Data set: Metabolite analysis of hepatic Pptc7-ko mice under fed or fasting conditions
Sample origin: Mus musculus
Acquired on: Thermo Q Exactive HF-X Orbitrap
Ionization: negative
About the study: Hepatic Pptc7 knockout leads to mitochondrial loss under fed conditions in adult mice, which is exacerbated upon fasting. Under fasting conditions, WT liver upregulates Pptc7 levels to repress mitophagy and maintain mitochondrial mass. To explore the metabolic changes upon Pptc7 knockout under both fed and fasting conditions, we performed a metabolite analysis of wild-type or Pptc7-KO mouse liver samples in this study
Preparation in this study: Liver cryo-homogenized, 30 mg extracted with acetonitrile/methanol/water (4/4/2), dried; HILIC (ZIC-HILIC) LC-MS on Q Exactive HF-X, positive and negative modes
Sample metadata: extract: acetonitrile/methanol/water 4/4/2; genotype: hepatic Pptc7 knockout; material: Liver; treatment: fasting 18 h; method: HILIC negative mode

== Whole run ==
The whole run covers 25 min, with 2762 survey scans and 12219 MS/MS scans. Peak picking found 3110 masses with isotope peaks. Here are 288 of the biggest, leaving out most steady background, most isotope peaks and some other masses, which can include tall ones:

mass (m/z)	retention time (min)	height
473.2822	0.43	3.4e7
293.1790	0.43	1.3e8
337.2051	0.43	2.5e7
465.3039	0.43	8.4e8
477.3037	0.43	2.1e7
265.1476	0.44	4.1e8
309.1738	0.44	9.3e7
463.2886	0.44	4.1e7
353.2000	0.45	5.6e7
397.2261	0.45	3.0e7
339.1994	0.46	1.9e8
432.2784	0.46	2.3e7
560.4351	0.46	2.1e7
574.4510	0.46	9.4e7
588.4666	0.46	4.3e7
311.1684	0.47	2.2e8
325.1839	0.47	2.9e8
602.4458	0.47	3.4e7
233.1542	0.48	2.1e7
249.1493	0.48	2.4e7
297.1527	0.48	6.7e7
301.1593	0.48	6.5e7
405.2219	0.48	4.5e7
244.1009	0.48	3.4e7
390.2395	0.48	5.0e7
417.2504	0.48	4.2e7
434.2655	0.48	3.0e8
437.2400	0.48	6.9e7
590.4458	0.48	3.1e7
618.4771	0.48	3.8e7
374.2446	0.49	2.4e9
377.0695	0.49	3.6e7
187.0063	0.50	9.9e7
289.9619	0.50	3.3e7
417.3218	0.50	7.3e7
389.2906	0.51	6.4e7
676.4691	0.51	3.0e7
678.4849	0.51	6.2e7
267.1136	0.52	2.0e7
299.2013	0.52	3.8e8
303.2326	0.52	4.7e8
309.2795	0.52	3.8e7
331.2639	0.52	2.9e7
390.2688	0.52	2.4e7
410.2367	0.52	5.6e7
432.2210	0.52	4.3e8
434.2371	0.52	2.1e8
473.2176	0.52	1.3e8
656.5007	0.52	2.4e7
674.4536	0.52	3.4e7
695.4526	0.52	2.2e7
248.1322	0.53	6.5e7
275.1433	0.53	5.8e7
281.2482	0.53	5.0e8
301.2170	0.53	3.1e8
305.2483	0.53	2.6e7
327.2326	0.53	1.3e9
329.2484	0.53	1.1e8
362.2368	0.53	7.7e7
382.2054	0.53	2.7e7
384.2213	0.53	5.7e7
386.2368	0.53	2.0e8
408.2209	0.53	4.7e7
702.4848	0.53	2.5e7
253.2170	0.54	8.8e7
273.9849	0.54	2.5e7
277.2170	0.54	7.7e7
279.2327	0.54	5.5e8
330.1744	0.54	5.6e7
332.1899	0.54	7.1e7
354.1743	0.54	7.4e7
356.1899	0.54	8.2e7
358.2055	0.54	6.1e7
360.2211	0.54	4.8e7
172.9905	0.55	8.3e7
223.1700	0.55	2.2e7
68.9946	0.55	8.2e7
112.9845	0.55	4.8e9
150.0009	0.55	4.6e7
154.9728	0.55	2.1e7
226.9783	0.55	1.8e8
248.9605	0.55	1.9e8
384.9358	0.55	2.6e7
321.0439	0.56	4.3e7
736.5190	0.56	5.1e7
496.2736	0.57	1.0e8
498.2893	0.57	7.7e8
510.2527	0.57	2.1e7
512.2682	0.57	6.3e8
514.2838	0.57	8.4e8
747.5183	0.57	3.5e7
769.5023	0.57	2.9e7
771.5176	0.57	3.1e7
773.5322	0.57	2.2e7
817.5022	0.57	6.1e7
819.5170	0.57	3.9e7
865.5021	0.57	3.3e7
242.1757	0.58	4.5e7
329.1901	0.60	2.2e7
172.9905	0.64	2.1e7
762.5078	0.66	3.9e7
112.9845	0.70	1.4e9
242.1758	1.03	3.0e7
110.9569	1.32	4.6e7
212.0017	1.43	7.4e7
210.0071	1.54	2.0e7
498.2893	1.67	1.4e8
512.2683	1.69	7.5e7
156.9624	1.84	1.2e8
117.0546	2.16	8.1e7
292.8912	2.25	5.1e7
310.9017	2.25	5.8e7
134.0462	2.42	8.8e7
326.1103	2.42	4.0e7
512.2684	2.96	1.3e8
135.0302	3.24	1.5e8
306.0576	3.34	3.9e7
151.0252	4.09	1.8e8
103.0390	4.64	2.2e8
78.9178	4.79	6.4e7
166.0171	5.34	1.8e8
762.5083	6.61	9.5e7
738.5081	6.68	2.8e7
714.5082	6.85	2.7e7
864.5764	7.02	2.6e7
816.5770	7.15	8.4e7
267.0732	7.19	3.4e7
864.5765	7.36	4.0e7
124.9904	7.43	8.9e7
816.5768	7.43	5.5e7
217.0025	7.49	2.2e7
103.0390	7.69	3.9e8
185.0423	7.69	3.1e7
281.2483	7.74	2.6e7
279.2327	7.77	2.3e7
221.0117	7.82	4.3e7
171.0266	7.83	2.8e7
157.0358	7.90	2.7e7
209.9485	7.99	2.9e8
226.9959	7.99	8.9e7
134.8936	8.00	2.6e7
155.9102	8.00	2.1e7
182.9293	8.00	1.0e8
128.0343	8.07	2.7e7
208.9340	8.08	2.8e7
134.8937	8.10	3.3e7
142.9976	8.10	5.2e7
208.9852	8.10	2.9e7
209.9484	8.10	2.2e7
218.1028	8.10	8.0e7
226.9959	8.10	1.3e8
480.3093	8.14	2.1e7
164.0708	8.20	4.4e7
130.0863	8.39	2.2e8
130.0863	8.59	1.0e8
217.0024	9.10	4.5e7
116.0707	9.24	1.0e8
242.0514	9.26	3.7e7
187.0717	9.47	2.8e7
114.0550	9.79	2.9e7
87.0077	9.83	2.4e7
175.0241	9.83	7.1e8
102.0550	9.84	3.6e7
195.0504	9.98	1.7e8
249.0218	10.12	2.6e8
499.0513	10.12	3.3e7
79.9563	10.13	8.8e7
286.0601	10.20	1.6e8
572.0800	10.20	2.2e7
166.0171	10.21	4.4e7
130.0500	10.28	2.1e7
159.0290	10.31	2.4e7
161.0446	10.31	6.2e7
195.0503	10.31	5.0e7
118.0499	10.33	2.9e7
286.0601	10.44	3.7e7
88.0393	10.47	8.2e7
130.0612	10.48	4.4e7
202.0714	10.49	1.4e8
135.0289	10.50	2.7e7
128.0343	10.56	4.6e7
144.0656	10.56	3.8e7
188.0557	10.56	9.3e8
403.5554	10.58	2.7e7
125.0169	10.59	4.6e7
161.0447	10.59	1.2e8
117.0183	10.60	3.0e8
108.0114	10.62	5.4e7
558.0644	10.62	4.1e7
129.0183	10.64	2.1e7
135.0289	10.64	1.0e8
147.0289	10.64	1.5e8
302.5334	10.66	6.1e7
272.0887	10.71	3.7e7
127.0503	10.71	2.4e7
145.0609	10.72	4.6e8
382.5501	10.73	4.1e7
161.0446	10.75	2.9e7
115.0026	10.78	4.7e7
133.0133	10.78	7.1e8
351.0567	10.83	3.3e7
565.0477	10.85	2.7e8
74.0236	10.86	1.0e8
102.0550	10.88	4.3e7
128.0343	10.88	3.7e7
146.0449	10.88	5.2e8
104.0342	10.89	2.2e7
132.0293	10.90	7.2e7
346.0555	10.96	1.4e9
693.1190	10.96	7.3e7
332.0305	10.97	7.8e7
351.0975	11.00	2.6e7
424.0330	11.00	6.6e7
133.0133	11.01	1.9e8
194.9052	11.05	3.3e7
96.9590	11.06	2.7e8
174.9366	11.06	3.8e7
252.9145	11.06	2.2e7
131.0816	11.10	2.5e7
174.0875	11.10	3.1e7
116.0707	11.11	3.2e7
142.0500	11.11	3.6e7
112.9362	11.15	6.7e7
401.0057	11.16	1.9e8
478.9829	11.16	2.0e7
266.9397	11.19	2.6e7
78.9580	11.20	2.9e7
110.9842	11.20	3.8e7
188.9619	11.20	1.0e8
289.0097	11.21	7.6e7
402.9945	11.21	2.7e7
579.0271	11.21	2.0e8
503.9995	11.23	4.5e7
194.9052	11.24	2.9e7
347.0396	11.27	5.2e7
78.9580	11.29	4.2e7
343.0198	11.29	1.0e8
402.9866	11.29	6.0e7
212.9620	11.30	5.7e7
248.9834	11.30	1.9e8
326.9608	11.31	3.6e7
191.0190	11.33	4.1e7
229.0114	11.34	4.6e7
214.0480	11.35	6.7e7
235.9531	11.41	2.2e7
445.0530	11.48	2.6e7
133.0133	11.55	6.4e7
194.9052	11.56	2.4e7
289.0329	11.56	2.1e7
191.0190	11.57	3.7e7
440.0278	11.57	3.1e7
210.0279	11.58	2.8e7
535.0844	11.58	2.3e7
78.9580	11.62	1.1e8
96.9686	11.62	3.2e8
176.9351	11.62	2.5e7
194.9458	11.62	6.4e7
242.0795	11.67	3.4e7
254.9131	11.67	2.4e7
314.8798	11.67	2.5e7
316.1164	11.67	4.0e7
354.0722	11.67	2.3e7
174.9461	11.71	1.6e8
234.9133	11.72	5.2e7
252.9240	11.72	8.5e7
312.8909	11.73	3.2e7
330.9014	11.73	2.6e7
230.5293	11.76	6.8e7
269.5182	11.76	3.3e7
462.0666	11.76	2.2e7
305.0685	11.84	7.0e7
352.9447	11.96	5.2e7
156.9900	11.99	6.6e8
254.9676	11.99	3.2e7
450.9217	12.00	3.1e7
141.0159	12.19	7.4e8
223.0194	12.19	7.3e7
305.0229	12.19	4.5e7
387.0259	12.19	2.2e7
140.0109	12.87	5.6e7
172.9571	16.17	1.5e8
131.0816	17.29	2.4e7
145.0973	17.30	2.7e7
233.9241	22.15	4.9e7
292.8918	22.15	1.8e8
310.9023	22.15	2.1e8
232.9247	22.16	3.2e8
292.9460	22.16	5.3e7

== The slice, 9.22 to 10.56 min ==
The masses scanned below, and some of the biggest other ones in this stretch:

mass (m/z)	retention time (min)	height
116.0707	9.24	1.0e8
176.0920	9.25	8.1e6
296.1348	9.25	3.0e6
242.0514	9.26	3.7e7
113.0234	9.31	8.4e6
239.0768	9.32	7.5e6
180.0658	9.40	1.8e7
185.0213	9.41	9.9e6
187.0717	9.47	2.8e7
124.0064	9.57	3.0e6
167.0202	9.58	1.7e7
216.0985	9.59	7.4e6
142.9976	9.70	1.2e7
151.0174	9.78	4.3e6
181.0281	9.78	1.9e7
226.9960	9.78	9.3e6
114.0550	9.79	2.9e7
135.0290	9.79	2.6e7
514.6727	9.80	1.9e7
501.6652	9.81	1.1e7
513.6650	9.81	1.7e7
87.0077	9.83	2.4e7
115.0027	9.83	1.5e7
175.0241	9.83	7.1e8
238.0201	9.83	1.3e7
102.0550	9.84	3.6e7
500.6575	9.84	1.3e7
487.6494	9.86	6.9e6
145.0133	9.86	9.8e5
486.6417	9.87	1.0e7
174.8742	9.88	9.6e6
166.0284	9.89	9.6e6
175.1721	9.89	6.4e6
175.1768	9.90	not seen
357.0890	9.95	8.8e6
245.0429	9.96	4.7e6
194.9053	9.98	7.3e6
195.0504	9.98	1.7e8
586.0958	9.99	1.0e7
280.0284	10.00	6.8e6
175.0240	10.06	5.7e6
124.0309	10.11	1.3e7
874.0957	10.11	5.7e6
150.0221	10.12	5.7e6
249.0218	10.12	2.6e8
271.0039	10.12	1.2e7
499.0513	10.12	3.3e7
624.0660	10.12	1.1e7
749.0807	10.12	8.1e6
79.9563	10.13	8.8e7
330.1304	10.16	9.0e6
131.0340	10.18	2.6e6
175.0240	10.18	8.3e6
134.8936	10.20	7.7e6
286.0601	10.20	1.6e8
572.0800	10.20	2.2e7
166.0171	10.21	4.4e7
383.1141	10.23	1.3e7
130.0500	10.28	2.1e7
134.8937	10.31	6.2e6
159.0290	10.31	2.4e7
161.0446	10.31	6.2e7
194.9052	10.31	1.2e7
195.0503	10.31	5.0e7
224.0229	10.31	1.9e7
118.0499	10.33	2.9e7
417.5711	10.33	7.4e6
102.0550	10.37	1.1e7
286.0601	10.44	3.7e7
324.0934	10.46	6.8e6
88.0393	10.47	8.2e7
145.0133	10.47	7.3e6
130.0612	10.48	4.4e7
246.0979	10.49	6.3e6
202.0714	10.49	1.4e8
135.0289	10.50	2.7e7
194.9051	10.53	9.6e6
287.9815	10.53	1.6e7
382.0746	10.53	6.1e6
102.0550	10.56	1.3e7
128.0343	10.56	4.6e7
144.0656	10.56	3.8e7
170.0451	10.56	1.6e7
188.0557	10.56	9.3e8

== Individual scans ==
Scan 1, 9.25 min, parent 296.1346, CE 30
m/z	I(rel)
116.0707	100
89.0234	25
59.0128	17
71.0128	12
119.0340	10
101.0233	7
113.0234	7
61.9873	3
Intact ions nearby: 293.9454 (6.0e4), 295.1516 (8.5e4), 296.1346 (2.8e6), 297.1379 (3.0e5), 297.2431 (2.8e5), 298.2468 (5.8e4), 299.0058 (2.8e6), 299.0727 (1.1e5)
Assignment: Best ion formula, uncertain: C11H22NO8-. Estimated probability 0.66.

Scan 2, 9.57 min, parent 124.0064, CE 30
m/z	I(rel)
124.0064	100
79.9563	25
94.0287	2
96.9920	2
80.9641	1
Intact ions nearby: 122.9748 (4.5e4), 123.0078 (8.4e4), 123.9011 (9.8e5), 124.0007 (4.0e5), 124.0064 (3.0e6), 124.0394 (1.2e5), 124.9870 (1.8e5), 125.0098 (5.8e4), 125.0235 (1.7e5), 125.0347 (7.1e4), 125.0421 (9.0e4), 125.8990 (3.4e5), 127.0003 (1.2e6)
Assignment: [M-H]- of C2H7NO3S; best candidate, uncertain: Taurine, NCCS(=O)(=O)O. Estimated probability 0.68.
Chance of each structure for C2H7NO3S [M-H]-: 0.68 Taurine, NCCS(=O)(=O)O; 0.07 dimethylsulfamic acid, CN(C)S(=O)(=O)O; 0.25 something else

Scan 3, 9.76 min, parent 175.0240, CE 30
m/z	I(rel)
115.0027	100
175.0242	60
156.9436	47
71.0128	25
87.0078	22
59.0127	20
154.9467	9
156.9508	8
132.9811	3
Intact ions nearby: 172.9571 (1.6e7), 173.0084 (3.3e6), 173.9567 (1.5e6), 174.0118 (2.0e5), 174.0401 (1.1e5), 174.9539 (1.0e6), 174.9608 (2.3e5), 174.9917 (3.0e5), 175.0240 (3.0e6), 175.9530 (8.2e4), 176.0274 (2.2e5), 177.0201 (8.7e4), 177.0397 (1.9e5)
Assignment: Composition C6H7O6-; not identified further. Estimated probability 1.00. Likely class: Dihydrofurans.

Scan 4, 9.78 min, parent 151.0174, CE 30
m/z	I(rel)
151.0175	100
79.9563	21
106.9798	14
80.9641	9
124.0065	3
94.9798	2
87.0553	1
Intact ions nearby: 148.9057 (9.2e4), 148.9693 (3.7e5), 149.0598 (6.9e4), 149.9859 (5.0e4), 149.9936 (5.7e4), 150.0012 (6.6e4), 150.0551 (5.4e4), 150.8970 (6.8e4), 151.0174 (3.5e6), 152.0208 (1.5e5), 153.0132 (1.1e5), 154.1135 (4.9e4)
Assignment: Likely formula C3H8N2O3S ([M-H]-, ion C3H7N2O3S-). Estimated probability 0.99. Likely class: Organic sulfonic acids and derivatives.
Chance of each structure for C3H8N2O3S [M-H]-: 0.11 NC=NCCS(=O)(=O)O (in silico); 0.10 C=NNCCS(=O)(=O)O (in silico); 0.79 something else

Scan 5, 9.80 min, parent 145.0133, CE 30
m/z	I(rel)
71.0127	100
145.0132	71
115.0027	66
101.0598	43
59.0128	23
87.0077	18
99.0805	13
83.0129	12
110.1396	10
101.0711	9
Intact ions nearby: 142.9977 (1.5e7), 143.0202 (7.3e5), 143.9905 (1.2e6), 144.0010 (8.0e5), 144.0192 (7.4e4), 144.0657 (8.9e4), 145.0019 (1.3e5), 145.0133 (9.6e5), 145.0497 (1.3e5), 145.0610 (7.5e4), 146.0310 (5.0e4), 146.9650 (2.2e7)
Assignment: Composition C5H5O5-; not identified further. Estimated probability 1.00.

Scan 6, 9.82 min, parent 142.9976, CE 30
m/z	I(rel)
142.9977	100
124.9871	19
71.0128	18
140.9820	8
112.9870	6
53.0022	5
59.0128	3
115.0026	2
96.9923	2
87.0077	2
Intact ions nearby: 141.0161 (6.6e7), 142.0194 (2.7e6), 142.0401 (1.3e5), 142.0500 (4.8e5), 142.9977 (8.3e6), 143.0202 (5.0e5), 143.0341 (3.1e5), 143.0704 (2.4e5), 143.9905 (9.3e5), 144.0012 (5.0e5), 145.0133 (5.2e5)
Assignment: Composition C5H3O5-; not identified further. Estimated probability 1.00.

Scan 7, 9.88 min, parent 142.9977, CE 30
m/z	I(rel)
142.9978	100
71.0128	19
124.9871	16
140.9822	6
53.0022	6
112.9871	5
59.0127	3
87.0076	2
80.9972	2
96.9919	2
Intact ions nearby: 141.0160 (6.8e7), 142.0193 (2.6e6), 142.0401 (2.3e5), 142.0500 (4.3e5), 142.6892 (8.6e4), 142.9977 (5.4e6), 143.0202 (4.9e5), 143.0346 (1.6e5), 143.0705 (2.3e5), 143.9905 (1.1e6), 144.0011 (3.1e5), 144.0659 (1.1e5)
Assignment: Composition C5H3O5-; not identified further. Estimated probability 1.00.

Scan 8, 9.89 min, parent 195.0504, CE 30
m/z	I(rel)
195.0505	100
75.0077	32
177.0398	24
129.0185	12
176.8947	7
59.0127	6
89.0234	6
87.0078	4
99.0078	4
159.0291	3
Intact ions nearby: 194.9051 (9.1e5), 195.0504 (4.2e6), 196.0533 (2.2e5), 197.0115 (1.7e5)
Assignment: Tentative: Gluconic acid (C6H12O7, [M-H]-), O=C(O)C(O)C(O)C(O)C(O)CO, or a close isomer. No standard was run, so an isomer is possible.

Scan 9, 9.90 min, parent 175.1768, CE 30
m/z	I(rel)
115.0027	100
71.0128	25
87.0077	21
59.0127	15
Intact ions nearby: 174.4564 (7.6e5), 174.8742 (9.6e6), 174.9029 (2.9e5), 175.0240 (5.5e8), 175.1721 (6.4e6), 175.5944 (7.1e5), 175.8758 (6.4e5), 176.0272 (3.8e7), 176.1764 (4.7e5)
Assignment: Not annotated.

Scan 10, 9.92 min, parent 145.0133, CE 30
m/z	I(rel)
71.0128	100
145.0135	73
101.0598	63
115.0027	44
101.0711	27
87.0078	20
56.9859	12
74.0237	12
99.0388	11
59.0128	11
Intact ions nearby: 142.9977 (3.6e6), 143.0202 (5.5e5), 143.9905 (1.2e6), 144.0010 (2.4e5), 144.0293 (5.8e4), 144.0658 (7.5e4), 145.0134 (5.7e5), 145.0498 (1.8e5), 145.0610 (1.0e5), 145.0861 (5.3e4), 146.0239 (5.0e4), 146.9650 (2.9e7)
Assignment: Composition C5H5O5-; not identified further. Estimated probability 1.00.

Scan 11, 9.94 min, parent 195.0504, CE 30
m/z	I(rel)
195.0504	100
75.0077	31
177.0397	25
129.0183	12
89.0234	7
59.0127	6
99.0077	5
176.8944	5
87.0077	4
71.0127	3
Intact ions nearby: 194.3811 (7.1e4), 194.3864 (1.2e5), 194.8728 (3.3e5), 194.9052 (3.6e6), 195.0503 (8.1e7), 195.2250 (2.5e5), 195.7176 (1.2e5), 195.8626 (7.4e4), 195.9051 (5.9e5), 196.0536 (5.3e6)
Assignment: Formula C6H12O7, ion [M-H]-. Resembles Gluconic acid (OC(C(=O)O)C(O)C(O)C(O)CO) but not peak for peak; possibly an isomer. Regioisomers cannot be ruled out by MS2. Compound class: Organooxygen compounds.

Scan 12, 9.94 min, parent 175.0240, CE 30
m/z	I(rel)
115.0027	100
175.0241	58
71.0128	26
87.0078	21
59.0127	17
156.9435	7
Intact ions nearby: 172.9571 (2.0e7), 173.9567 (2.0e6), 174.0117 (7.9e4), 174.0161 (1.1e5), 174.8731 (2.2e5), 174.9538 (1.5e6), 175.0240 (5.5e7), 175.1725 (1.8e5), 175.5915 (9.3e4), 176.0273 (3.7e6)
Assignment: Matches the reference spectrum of Ascorbic acid. Formula C6H8O6, ion [M-H]-, structure O1C(=O)C(O)=C(O)C1C(O)CO. Alternative with the same formula: OCC(O)c1oc(O)c(O)c1O.

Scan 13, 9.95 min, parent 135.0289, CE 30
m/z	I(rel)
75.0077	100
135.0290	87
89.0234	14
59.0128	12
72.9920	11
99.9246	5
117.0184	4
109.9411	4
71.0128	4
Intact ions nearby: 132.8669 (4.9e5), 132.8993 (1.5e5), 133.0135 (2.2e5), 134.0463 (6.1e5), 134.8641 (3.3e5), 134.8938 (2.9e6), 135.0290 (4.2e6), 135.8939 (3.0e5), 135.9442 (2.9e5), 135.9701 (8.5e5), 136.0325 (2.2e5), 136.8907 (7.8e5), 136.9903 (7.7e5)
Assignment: Composition C4H7O5-; not identified further. Estimated probability 0.99. Likely class: Organooxygen compounds.

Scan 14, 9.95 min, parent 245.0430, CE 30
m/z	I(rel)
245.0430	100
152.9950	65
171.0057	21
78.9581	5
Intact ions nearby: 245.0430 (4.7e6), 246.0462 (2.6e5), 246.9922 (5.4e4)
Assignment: Composition C6H14O8P-; not identified further. Estimated probability 1.00.

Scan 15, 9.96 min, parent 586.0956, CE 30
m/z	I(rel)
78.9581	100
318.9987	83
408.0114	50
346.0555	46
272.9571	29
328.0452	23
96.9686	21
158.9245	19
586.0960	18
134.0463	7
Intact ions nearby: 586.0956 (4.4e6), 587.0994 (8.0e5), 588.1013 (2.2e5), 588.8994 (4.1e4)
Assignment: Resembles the [M-H]- spectrum of Adenosine 5'-diphosphoribose (Nc1ncnc2c1ncn2C1OC(COP(=O)(O)OP(=O)(O)OCC2OC(O)C(O)C2O)C(O)C1O, m/z 558.0644); the precursor differs by +C2H4. Formula C17H27N5O14P2, [M-H]-. The formula is firmer than the structure.

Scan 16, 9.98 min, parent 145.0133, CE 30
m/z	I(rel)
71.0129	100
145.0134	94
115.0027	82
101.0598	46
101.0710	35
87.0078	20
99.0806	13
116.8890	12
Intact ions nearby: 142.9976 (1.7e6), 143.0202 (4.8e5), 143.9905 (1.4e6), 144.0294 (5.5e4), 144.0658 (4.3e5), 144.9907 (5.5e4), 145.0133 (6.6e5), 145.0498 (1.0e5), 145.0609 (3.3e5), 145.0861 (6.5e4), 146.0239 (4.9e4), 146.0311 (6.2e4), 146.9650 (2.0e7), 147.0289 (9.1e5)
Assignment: Composition C5H5O5-; not identified further. Estimated probability 1.00.

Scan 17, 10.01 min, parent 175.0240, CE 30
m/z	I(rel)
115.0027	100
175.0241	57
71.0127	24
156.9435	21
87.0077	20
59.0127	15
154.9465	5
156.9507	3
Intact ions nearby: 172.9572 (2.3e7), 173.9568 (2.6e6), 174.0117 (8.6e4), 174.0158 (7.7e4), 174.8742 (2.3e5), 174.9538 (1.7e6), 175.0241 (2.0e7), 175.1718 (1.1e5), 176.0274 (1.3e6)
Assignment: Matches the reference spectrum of Ascorbic acid. Formula C6H8O6, ion [M-H]-, structure O=C1OC(C(O)CO)C(O)=C1O. The spectrum does not separate it from OCC(O)c1oc(O)c(O)c1O. Belongs to Organoheterocyclic compounds / Dihydrofurans.

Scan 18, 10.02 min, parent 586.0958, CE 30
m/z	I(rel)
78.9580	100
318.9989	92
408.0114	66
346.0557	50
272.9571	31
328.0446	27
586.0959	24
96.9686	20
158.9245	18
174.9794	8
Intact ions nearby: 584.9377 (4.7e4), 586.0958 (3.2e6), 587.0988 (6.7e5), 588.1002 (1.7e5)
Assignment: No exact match. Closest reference: Adenosine 5'-diphosphoribose, Nc1ncnc2c1ncn2C1OC(COP(=O)(O)OP(=O)(O)OCC2OC(O)C(O)C2O)C(O)C1O ([M-H]- 558.0644), shifted by +28.0313 (+C2H4). So [M-H]- of C17H27N5O14P2. The link is tentative.

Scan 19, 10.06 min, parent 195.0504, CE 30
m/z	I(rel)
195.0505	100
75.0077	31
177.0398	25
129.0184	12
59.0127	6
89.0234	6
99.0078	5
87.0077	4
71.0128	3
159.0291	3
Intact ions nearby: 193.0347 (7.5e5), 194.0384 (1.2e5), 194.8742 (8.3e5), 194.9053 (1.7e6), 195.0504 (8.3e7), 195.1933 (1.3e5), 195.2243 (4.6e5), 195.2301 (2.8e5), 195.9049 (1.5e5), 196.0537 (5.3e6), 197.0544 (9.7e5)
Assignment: [M-H]- of C6H12O7. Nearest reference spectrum Gluconic acid, O=C(O)C(O)C(O)C(O)C(O)CO; the fit is partial, so an isomer is as likely. Compound class: Organic oxygen compounds / Organooxygen compounds.

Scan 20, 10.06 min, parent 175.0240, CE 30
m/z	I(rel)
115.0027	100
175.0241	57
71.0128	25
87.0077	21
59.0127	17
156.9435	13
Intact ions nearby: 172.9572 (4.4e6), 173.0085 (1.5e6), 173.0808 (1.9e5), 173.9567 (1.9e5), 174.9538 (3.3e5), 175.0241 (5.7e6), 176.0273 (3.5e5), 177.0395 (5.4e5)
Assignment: Ascorbic acid, C6H8O6, [M-H]-, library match (level 2). SMILES O=C1OC(C(O)CO)C(O)=C1O Could also be OCC(O)c1oc(O)c(O)c1O. Belongs to Dihydrofurans.

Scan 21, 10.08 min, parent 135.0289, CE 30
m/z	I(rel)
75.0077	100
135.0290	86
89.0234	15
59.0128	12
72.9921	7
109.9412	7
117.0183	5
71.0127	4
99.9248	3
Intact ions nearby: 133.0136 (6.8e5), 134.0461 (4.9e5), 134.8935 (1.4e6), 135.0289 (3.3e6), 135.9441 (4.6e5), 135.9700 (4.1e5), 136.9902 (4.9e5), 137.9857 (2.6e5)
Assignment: Composition C4H7O5-; not identified further. Estimated probability 0.99. Likely class: Organooxygen compounds.

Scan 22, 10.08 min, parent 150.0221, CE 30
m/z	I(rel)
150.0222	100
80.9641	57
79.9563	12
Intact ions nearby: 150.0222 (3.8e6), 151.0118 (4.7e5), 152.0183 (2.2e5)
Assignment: Likely formula C4H9NO3S ([M-H]-, ion C4H8NO3S-). Estimated probability 0.99. Likely class: Organic sulfonic acids and derivatives.
Chance of each structure for C4H9NO3S [M-H]-: 0.23 2-(ethylideneamino)ethanesulfonic acid, CC=NCCS(=O)(=O)O; 0.21 1-(ethenylamino)ethanesulfonic acid, C=CNC(C)S(=O)(=O)O; 0.07 pyrrolidine-2-sulfonic acid, O=S(=O)(O)C1CCCN1; 0.49 something else

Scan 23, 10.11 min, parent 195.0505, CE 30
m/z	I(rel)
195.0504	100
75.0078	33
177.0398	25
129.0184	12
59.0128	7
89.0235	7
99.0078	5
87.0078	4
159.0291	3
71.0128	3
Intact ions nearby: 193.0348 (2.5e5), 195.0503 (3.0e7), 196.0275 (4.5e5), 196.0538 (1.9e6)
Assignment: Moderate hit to Gluconic acid, O=C(O)C(O)C(O)C(O)C(O)CO; C6H12O7 as [M-H]-. The formula is firmer than the structure. No standard was run, so an isomer is possible. Class: Organic oxygen compounds / Organooxygen compounds.

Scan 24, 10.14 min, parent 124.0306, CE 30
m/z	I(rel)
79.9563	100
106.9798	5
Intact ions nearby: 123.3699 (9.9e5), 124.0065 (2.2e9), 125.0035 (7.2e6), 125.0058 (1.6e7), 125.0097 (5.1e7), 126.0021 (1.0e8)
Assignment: Reads as inorganic or metal-containing ion. Estimated probability 0.80. The spectrum may be mixed.

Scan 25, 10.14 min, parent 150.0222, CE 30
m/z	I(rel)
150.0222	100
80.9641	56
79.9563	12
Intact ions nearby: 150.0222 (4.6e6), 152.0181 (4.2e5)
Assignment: Likely formula C4H9NO3S ([M-H]-, ion C4H8NO3S-). Estimated probability 0.99. Likely class: Organic sulfonic acids and derivatives.
Chance of each structure for C4H9NO3S [M-H]-: 0.23 2-(ethylideneamino)ethanesulfonic acid, CC=NCCS(=O)(=O)O; 0.21 1-(ethenylamino)ethanesulfonic acid, C=CNC(C)S(=O)(=O)O; 0.07 pyrrolidine-2-sulfonic acid, O=S(=O)(O)C1CCCN1; 0.49 something else

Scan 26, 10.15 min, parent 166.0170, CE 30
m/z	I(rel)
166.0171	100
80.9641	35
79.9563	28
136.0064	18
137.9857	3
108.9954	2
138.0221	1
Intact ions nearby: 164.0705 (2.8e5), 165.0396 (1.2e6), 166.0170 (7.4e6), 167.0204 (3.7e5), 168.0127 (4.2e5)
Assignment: Composition C4H8NO4S-; not identified further. Estimated probability 1.00. Likely class: Organic sulfonic acids and derivatives.

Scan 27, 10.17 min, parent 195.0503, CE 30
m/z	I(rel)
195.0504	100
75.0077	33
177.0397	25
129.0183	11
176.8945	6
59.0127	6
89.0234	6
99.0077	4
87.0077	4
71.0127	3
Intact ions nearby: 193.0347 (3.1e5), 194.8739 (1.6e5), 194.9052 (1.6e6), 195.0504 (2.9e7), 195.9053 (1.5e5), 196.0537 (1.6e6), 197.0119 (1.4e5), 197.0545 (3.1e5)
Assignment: Level 3: C6H12O7 | [M-H]- | Gluconic acid or isomer | O=C(O)C(O)C(O)C(O)C(O)CO No standard was run, so an isomer is possible.

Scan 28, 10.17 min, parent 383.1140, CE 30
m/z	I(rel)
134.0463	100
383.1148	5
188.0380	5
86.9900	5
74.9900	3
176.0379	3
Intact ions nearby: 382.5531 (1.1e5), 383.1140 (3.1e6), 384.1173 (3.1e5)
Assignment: S-adenosylhomocysteine, C14H20N6O5S, [M-H]-, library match (level 2). SMILES n1cn(C2OC(CSCCC(N)C(=O)O)C(O)C2O)c2ncnc(N)c12 No standard was run, so an isomer is possible.

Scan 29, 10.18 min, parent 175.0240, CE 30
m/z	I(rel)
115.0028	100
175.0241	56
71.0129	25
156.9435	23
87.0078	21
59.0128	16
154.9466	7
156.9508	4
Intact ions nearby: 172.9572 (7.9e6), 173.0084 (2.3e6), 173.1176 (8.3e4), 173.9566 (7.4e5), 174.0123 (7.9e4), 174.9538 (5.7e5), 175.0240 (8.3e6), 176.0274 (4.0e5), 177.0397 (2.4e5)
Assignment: Neutral formula C6H8O6 ([M-H]-); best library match Ascorbic acid, SMILES O=C1OC(C(O)CO)C(O)=C1O. The isomer OCC(O)c1oc(O)c(O)c1O fits about as well.

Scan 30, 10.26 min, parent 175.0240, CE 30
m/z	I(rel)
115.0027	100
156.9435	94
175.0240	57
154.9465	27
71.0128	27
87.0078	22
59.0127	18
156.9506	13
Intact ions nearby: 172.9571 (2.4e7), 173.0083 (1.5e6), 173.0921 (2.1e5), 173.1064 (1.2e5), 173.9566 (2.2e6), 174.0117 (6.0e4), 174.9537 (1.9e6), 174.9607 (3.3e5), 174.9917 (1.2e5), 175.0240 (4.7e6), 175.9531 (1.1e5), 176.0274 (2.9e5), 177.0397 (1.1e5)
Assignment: Composition C6H7O6-; not identified further. Estimated probability 1.00. Likely class: Dihydrofurans.

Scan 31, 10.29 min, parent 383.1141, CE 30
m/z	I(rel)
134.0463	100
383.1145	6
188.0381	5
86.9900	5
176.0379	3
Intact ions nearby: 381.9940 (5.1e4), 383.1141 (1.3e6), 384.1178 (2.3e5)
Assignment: C14H20N6O5S, seen as [M-H]-. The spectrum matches S-adenosylhomocysteine, Nc1ncnc2c1ncn2C1OC(CSCCC(N)C(=O)O)C(O)C1O (MSI level 2). (Nucleosides, nucleotides, and analogues > 5-deoxyribonucleosides)

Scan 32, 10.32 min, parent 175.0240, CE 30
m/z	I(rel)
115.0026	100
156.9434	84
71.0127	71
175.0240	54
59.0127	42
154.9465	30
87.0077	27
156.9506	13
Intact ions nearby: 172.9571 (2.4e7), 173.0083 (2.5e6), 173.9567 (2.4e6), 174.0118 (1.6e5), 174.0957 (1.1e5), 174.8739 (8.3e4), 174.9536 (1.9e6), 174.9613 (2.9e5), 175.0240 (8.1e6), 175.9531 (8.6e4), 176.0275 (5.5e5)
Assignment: Composition C6H7O6-; not identified further. Estimated probability 1.00. Likely class: Dihydrofurans.

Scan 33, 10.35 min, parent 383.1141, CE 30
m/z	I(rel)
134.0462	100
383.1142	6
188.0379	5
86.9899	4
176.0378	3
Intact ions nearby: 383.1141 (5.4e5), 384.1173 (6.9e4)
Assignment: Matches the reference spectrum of S-adenosylhomocysteine. Formula C14H20N6O5S, ion [M-H]-, structure Nc1ncnc2c1ncn2C1OC(CSCCC(N)C(=O)O)C(O)C1O.

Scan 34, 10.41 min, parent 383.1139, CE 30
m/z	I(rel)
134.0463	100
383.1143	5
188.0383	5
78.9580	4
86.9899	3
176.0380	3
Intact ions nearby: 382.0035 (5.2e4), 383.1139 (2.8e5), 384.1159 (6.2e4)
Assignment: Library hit: S-adenosylhomocysteine; C14H20N6O5S; [M-H]-; Nc1ncnc2c1ncn2C1OC(CSCCC(N)C(=O)O)C(O)C1O.

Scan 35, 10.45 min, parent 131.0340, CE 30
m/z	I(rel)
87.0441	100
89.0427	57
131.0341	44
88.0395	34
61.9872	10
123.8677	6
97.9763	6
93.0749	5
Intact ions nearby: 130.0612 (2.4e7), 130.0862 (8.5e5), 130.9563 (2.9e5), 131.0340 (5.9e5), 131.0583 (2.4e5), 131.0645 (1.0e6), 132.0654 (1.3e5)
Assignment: Mass differences fit CO2 to 87.0441. The spectrum may be mixed.

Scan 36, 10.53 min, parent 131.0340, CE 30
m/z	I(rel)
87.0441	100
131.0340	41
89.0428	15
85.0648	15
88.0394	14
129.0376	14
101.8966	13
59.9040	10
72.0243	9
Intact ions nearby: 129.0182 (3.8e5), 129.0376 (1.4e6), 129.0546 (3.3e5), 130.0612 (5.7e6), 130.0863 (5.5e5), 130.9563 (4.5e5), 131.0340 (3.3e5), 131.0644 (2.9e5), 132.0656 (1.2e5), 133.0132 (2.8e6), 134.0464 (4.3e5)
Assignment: Mass differences fit CO2 to 87.0441. The spectrum may be mixed.

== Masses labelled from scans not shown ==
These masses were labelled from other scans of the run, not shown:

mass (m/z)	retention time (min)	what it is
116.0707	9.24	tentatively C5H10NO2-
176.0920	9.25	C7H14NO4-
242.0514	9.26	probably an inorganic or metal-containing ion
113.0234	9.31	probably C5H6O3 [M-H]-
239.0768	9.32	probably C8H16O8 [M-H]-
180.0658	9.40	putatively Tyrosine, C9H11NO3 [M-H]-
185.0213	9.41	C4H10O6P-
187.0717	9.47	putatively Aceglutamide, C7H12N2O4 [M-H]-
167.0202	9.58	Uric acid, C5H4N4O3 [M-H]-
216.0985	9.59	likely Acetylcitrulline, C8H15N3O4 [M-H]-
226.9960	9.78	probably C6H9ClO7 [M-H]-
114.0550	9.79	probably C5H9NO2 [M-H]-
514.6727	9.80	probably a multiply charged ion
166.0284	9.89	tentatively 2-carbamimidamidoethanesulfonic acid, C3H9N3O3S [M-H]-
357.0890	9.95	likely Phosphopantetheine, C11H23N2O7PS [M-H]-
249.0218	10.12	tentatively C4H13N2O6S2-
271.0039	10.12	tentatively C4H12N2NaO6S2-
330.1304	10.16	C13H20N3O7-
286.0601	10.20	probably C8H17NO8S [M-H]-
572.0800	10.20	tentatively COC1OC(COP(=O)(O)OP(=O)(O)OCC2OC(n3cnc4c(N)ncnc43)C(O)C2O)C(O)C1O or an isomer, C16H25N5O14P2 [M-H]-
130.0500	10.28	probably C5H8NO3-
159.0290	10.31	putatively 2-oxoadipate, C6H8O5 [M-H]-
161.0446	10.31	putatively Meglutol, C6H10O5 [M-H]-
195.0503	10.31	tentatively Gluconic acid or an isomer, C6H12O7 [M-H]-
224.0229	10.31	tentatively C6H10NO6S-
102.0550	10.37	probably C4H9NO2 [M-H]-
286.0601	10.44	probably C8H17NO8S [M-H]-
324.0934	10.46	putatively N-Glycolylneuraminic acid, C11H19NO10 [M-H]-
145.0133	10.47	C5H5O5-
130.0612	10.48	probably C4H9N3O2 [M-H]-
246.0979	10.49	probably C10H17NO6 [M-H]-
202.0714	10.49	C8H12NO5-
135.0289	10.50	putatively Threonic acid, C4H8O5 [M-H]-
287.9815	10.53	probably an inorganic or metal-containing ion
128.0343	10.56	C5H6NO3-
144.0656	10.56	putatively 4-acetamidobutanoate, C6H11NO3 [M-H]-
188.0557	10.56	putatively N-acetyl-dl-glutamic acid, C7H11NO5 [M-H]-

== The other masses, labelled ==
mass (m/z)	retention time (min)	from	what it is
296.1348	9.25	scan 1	tentatively C11H22NO8-
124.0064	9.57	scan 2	tentatively Taurine, C2H7NO3S [M-H]-
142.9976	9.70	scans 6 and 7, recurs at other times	C5H3O5- (perhaps background, or a peak's tail)
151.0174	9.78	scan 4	probably C3H8N2O3S [M-H]-
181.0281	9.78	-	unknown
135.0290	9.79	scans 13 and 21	C4H7O5-
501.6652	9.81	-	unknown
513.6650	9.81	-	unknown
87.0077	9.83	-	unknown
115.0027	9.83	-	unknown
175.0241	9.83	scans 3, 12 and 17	putatively Ascorbic acid or an isomer, C6H8O6 [M-H]-
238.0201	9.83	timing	probably [M+NO3]- of the molecule that gives 175.0241 (putatively Ascorbic acid or an isomer)
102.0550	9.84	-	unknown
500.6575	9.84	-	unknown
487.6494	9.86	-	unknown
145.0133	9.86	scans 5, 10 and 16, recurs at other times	C5H5O5- (perhaps background, or a peak's tail)
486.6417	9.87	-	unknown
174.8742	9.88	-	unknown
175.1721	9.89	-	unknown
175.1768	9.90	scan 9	unknown
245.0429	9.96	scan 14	C6H14O8P-
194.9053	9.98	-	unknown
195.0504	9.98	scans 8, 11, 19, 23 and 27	tentatively Gluconic acid or an isomer, C6H12O7 [M-H]-
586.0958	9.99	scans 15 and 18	probably C17H27N5O14P2 [M-H]-
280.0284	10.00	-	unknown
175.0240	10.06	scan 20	putatively Ascorbic acid or an isomer, C6H8O6 [M-H]-
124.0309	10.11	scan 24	probably an inorganic or metal-containing ion
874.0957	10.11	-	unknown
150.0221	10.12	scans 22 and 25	probably C4H9NO3S [M-H]-
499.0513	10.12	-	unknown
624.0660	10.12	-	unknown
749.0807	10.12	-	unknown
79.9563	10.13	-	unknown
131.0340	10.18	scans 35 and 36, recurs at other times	unknown (perhaps background, or a peak's tail)
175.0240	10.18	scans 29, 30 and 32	putatively Ascorbic acid or an isomer, C6H8O6 [M-H]-
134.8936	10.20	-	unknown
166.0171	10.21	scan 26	C4H8NO4S-
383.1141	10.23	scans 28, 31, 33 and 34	putatively S-adenosylhomocysteine, C14H20N6O5S [M-H]-
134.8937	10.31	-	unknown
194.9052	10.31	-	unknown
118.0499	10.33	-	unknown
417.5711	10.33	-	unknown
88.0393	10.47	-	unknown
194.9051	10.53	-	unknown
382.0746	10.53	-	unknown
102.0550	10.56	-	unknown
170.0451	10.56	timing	probably [M-H-H2O]- of the molecule that gives 188.0557 (putatively N-acetyl-dl-glutamic acid)

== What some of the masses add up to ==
- At 9.83 min, 2 masses probably come from one molecule, putatively Ascorbic acid or an isomer (C6H8O6): 175.0241 [M-H]- and 238.0201 [M+NO3]-.
- At 10.56 min, 2 masses probably come from one molecule, putatively N-acetyl-dl-glutamic acid (C7H11NO5): 188.0557 [M-H]- and 170.0451 [M-H-H2O]-.